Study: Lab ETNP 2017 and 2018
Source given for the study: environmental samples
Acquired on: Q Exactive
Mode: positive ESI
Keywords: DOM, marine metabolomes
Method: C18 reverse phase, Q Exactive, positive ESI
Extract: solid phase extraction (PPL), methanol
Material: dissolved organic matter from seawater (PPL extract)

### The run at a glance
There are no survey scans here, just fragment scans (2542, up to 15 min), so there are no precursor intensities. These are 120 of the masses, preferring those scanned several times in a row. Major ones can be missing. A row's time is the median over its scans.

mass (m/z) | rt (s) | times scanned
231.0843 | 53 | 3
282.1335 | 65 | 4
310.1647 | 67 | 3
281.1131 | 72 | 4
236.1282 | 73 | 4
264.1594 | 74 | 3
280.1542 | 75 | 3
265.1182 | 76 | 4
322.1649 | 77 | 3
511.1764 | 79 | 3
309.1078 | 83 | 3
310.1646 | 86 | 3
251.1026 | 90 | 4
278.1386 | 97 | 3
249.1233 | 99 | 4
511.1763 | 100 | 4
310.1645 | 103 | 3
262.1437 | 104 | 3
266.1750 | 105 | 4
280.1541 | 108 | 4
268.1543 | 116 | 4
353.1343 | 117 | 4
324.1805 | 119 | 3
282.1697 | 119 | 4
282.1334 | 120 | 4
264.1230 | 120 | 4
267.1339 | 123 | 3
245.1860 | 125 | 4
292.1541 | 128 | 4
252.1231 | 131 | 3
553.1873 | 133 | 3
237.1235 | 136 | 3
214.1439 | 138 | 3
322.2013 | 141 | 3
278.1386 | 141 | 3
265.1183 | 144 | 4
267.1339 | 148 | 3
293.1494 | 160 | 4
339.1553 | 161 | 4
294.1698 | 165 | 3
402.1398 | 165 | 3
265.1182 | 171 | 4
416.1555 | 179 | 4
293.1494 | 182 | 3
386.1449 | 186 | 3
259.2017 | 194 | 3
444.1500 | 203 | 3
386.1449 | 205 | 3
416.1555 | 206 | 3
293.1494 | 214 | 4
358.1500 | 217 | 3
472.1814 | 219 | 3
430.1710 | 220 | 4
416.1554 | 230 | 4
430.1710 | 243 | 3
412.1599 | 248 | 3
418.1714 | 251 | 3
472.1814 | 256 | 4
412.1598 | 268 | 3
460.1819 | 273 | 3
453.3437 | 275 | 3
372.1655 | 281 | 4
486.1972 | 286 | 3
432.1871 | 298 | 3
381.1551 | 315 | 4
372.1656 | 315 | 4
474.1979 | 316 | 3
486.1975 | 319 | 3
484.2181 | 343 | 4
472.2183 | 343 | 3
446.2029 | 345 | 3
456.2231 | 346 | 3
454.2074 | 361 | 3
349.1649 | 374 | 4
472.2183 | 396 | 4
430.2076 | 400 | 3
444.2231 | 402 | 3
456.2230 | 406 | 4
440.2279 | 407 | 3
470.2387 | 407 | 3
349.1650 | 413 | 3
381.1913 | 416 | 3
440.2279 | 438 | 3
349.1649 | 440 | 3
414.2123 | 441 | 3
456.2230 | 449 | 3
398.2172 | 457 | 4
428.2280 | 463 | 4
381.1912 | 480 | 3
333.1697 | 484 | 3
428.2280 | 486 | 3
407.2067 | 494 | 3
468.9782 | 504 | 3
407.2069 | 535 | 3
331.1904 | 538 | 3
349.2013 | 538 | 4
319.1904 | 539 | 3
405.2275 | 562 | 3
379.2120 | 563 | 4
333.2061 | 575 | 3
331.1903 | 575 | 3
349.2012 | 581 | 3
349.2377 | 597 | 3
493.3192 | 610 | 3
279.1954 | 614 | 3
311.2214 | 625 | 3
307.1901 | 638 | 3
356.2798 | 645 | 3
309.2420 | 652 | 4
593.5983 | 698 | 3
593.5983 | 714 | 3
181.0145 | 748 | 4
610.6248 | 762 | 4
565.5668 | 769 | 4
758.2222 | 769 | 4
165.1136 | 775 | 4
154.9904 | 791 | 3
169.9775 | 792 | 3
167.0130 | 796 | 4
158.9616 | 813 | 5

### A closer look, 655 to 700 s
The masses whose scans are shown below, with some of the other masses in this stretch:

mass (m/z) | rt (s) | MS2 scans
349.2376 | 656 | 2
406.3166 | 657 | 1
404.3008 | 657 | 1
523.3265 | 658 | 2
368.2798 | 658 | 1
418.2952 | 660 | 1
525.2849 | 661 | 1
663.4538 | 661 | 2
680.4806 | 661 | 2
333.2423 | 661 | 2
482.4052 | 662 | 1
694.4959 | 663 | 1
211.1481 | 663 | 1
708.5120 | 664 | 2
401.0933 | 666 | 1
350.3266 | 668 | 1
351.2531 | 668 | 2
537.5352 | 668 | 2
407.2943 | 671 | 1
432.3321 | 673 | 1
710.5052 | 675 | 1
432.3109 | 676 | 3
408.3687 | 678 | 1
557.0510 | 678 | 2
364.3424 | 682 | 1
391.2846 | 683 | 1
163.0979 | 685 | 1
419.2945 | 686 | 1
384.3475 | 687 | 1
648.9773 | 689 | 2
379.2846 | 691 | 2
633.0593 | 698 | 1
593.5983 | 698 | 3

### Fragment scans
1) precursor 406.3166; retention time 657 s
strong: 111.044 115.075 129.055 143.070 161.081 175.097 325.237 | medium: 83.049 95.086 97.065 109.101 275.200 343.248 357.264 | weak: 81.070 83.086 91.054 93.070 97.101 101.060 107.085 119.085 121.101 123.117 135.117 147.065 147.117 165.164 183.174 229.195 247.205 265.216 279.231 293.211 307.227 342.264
Ion C21H44NO6+, likely [M+NH4]+ of C21H40O6; structure open. (p = 0.94).
Fragment ions: 357.264 = C20H37O5+; 343.248 = C19H35O5+; 342.264 = C19H36NO4+; 325.237 = C19H33O4+; 293.211 = C18H29O3+; 275.200 = C18H27O2+; 183.174 = C12H23O+; 175.097 = C8H15O4+; 161.081 = C7H13O4+; 143.070 = C7H11O3+; 129.055 = C6H9O3+; 115.075 = C6H11O2+; 111.044 = C6H7O2+; 109.101 = C8H13+; 101.060 = C5H9O2+; 97.065 = C6H9O+; 95.086 = C7H11+; 83.086 = C6H11+; 83.049 = C5H7O+; 81.070 = C6H9+

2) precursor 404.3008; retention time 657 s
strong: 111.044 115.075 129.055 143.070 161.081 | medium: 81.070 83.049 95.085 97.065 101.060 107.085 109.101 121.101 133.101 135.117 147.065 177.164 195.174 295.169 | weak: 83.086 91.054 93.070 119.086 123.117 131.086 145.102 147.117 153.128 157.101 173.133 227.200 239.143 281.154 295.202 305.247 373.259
Ion C21H42NO6+, likely [M+NH4]+ of C21H38O6; structure open. (p = 0.98).
Fragment ions: 373.259 = C20H37O6+ (CH5N lost); 305.247 = C20H33O2+; 227.200 = C14H27O2+ (C7H15NO4 lost); 195.174 = C13H23O+; 177.164 = C13H21+; 173.133 = C13H17+; 161.081 = C7H13O4+; 157.101 = C12H13+; 153.128 = C10H17O+; 147.117 = C11H15+; 147.065 = C6H11O4+; 145.102 = C11H13+; 143.070 = C7H11O3+; 135.117 = C10H15+; 133.101 = C10H13+; 131.086 = C10H11+; 129.055 = C6H9O3+; 123.117 = C9H15+; 121.101 = C9H13+; 119.086 = C9H11+; 115.075 = C6H11O2+; 111.044 = C6H7O2+; 109.101 = C8H13+; 107.085 = C8H11+; 101.060 = C5H9O2+; 97.065 = C6H9O+; 95.085 = C7H11+; 93.070 = C7H9+; 91.054 = C7H7+; 83.086 = C6H11+; 83.049 = C5H7O+; 81.070 = C6H9+

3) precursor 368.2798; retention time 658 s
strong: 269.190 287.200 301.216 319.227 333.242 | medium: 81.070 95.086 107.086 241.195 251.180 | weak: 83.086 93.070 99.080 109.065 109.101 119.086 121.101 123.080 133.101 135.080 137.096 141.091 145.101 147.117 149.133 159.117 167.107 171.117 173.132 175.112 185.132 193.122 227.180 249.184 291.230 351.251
Ion C21H38NO4+, likely [M+NH4]+ of C21H34O4; structure open. (p = 0.99).
Fragment ions: 333.242 = C21H33O3+ (H2O + NH3 lost); 319.227 = C20H31O3+; 301.216 = C20H29O2+; 287.200 = C19H27O2+; 269.190 = C19H25O+; 251.180 = C19H23+; 249.184 = C16H25O2+ (C5H13NO2 lost); 241.195 = C18H25+; 193.122 = C12H17O2+ (C9H21NO2 lost); 185.132 = C14H17+; 175.112 = C12H15O+; 173.132 = C13H17+; 171.117 = C13H15+; 167.107 = C10H15O2+; 159.117 = C12H15+; 149.133 = C11H17+; 147.117 = C11H15+; 145.101 = C11H13+; 141.091 = C8H13O2+; 137.096 = C9H13O+; 135.080 = C9H11O+; 133.101 = C10H13+; 123.080 = C8H11O+; 121.101 = C9H13+; 119.086 = C9H11+; 109.101 = C8H13+; 109.065 = C7H9O+; 107.086 = C8H11+; 99.080 = C6H11O+; 95.086 = C7H11+; 93.070 = C7H9+; 83.086 = C6H11+; 81.070 = C6H9+

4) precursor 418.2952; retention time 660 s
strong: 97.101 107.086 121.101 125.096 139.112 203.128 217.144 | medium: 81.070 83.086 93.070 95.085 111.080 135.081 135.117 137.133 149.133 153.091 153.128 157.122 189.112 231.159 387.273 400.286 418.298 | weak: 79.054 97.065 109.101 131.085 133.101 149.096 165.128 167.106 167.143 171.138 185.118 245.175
Ion formula C25H40NO4+; adduct and structure open. (p = 0.99).
Fragment ions: 418.298 = C25H40NO4+ precursor; 400.286 = C25H38NO3+ (H2O lost); 245.175 = C13H25O4+ (C12H15N lost); 231.159 = C12H23O4+ (C13H17N lost); 217.144 = C11H21O4+; 203.128 = C10H19O4+; 189.112 = C9H17O4+; 185.118 = C10H17O3+; 171.138 = C10H19O2+; 167.143 = C11H19O+; 167.106 = C10H15O2+; 165.128 = C11H17O+; 157.122 = C9H17O2+; 153.128 = C10H17O+; 153.091 = C9H13O2+; 149.133 = C11H17+; 149.096 = C10H13O+; 139.112 = C9H15O+; 137.133 = C10H17+; 135.117 = C10H15+; 135.081 = C9H11O+; 133.101 = C10H13+; 131.085 = C10H11+; 125.096 = C8H13O+; 121.101 = C9H13+; 111.080 = C7H11O+; 109.101 = C8H13+; 107.086 = C8H11+; 97.101 = C7H13+; 97.065 = C6H9O+; 95.085 = C7H11+; 93.070 = C7H9+; 83.086 = C6H11+; 81.070 = C6H9+; 79.054 = C6H7+

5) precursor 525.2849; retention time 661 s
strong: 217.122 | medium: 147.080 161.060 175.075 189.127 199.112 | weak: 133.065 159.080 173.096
Precursor ion composition C31H41O7+; no structure assigned.
Fragment ions: 217.122 = C14H17O2+; 199.112 = C14H15O+; 189.127 = C13H17O+; 175.075 = C11H11O2+; 161.060 = C10H9O2+; 147.080 = C10H11O+

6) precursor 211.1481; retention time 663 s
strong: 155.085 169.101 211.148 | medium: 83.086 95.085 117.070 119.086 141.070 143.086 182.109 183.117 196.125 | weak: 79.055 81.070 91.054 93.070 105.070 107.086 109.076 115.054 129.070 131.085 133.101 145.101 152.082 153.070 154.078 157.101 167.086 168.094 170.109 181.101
Ion formula C16H19+; adduct and structure open. (p = 0.99).
Fragment ions: 211.148 = C16H19+ precursor; 196.125 = C15H16+•; 183.117 = C14H15+ (C2H4 lost); 182.109 = C14H14+•; 169.101 = C13H13+ (C3H6 lost); 167.086 = C13H11+ (C3H8 lost); 157.101 = C12H13+ (C4H6 lost); 155.085 = C12H11+ (C4H8 lost); 153.070 = C12H9+ (C4H10 lost); 145.101 = C11H13+ (C5H6 lost); 143.086 = C11H11+ (C5H8 lost); 141.070 = C11H9+ (C5H10 lost); 131.085 = C10H11+ (C6H8 lost); 129.070 = C10H9+ (C6H10 lost); 119.086 = C9H11+ (C7H8 lost); 117.070 = C9H9+ (C7H10 lost); 107.086 = C8H11+ (C8H8 lost); 105.070 = C8H9+ (C8H10 lost); 95.085 = C7H11+ (C9H8 lost); 91.054 = C7H7+ (C9H12 lost); 83.086 = C6H11+ (C10H8 lost); 81.070 = C6H9+ (C10H10 lost)

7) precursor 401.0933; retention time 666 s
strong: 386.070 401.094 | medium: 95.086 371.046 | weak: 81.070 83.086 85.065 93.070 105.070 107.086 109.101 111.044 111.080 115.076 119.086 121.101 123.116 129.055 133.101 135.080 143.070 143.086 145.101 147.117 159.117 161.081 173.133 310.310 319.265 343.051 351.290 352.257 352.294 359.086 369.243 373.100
Ranked ion formulas (unconfirmed): C13H21O14+, score 0.79. Under C13H21O14+: peaks explained: 371.046 C11H15O14+, 343.051 C10H15O13+, 121.101 C9H13+, 107.086 C8H11+, 95.086 C7H11+, 81.070 C6H9+.

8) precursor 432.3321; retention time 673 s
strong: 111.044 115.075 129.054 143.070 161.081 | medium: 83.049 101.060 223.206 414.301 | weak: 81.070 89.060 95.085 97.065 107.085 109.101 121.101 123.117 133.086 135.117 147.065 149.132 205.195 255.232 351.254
Ion C23H46NO6+, likely [M+NH4]+ of C23H42O6; structure open. (p = 0.99). Likely class: Fatty Acyls.
Fragment ions: 351.254 = C21H35O4+; 255.232 = C16H31O2+ (C7H15NO4 lost); 223.206 = C15H27O+; 205.195 = C15H25+; 161.081 = C7H13O4+; 147.065 = C6H11O4+; 143.070 = C7H11O3+; 129.054 = C6H9O3+; 121.101 = C9H13+; 115.075 = C6H11O2+; 111.044 = C6H7O2+; 109.101 = C8H13+; 101.060 = C5H9O2+; 97.065 = C6H9O+; 95.085 = C7H11+; 83.049 = C5H7O+; 81.070 = C6H9+

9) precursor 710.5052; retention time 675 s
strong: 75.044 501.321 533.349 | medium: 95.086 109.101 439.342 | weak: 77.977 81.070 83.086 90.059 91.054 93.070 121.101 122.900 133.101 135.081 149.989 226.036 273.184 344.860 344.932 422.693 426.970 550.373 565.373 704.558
Low-mass fragments fit 135.081 C9H11O+, 133.101 C10H13+, 121.101 C9H13+, 109.101 C8H13+, 95.086 C7H11+, 83.086 C6H11+, 81.070 C6H9+, 75.044 C3H7O2+.

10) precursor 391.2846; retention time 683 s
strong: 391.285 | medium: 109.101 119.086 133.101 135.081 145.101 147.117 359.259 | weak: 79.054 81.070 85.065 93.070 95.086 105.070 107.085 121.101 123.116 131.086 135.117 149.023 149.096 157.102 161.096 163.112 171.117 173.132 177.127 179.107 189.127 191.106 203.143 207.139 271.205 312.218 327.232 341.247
Ion formula C24H39O4+; adduct and structure open. (p = 1.00).
Fragment ions: 391.285 = C24H39O4+ precursor; 359.259 = C23H35O3+ (CH4O lost); 341.247 = C23H33O2+; 327.232 = C22H31O2+; 271.205 = C19H27O+ (C5H12O3 lost); 207.139 = C13H19O2+ (C11H20O2 lost); 203.143 = C14H19O+ (C10H20O3 lost); 191.106 = C12H15O2+; 189.127 = C13H17O+; 179.107 = C11H15O2+; 177.127 = C12H17O+; 173.132 = C13H17+; 171.117 = C13H15+; 163.112 = C11H15O+; 161.096 = C11H13O+; 157.102 = C12H13+; 149.096 = C10H13O+; 149.023 = C8H5O3+; 147.117 = C11H15+; 145.101 = C11H13+; 135.117 = C10H15+; 135.081 = C9H11O+; 133.101 = C10H13+; 131.086 = C10H11+; 123.116 = C9H15+; 121.101 = C9H13+; 119.086 = C9H11+; 109.101 = C8H13+; 107.085 = C8H11+; 105.070 = C8H9+; 95.086 = C7H11+; 93.070 = C7H9+; 85.065 = C5H9O+; 81.070 = C6H9+; 79.054 = C6H7+

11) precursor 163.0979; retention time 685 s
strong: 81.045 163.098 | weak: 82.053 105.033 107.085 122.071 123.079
Ion formula C8H11N4+; adduct and structure open. This scan alone may not settle the call. (p = 0.98).
Fragment ions: 163.098 = C8H11N4+ precursor; 81.045 = C4H5N2+ (C4H6N2 lost)

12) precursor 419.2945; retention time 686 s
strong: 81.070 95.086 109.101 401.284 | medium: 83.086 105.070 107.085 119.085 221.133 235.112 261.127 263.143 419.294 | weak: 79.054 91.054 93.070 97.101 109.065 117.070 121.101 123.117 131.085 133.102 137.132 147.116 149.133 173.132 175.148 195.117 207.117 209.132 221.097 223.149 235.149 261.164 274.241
Ion formula C29H39O2+; adduct and structure open. (p = 0.91).
Fragment ions: 419.294 = C29H39O2+ precursor; 401.284 = C29H37O+ (H2O lost); 263.143 = C19H19O+ (C10H20O lost); 261.164 = C20H21+ (C9H18O2 lost); 261.127 = C19H17O+ (C10H22O lost); 235.149 = C18H19+ (C11H20O2 lost); 235.112 = C17H15O+ (C12H24O lost); 223.149 = C17H19+ (C12H20O2 lost); 221.133 = C17H17+ (C12H22O2 lost); 209.132 = C16H17+; 207.117 = C16H15+; 195.117 = C15H15+; 149.133 = C11H17+; 147.116 = C11H15+; 137.132 = C10H17+; 133.102 = C10H13+; 131.085 = C10H11+; 123.117 = C9H15+; 121.101 = C9H13+; 119.085 = C9H11+; 117.070 = C9H9+; 109.101 = C8H13+; 109.065 = C7H9O+; 107.085 = C8H11+; 105.070 = C8H9+; 97.101 = C7H13+; 95.086 = C7H11+; 93.070 = C7H9+; 91.054 = C7H7+; 83.086 = C6H11+; 81.070 = C6H9+

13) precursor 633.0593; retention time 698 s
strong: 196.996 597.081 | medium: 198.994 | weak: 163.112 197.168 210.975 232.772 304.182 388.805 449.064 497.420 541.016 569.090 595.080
Neutral losses: HCl to 597.081. Low-mass fragments fit 163.112 C11H15O+.

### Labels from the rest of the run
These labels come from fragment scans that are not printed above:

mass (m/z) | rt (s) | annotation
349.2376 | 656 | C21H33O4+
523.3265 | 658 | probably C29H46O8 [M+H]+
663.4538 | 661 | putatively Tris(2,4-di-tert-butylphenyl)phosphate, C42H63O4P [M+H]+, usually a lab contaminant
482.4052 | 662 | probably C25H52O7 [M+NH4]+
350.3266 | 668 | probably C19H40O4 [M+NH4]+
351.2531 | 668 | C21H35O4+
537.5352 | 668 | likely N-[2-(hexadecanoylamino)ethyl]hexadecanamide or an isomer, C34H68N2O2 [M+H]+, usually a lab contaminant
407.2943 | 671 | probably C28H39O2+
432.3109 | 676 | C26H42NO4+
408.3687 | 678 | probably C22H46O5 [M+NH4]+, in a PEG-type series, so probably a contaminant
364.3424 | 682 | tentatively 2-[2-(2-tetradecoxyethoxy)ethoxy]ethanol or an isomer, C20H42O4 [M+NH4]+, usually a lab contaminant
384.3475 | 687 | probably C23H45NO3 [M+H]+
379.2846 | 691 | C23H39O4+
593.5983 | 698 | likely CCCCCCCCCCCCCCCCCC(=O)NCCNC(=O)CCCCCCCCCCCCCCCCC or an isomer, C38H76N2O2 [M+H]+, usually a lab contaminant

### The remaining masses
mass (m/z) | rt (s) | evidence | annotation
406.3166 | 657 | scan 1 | probably C21H40O6 [M+NH4]+
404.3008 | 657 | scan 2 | probably C21H38O6 [M+NH4]+
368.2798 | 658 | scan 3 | probably C21H34O4 [M+NH4]+
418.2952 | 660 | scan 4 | C25H40NO4+
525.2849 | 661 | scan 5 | C31H41O7+
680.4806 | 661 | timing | probably [M+NH4]+ of the molecule that gives 663.4538 (putatively Tris(2,4-di-tert-butylphenyl)phosphate), usually a lab contaminant
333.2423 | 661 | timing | probably [M+H-H2O]+ of the molecule that gives 368.2798 (C21H34O4)
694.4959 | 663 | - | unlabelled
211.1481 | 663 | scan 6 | C16H19+
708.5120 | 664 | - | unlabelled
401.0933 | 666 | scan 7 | unlabelled
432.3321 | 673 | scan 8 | probably C23H42O6 [M+NH4]+
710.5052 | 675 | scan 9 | unlabelled
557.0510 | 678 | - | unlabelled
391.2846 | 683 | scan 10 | C24H39O4+
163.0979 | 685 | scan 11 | probably C8H11N4+
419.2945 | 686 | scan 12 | C29H39O2+
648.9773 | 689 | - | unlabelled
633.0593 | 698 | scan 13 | unlabelled

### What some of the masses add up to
- At 658 s, 2 masses probably come from one molecule, C21H34O4: 368.2798 [M+NH4]+ and 333.2423 [M+H-H2O]+.
- At 661 s, 2 masses probably come from one molecule, putatively Tris(2,4-di-tert-butylphenyl)phosphate (C42H63O4P), usually a lab contaminant: 663.4538 [M+H]+ and 680.4806 [M+NH4]+.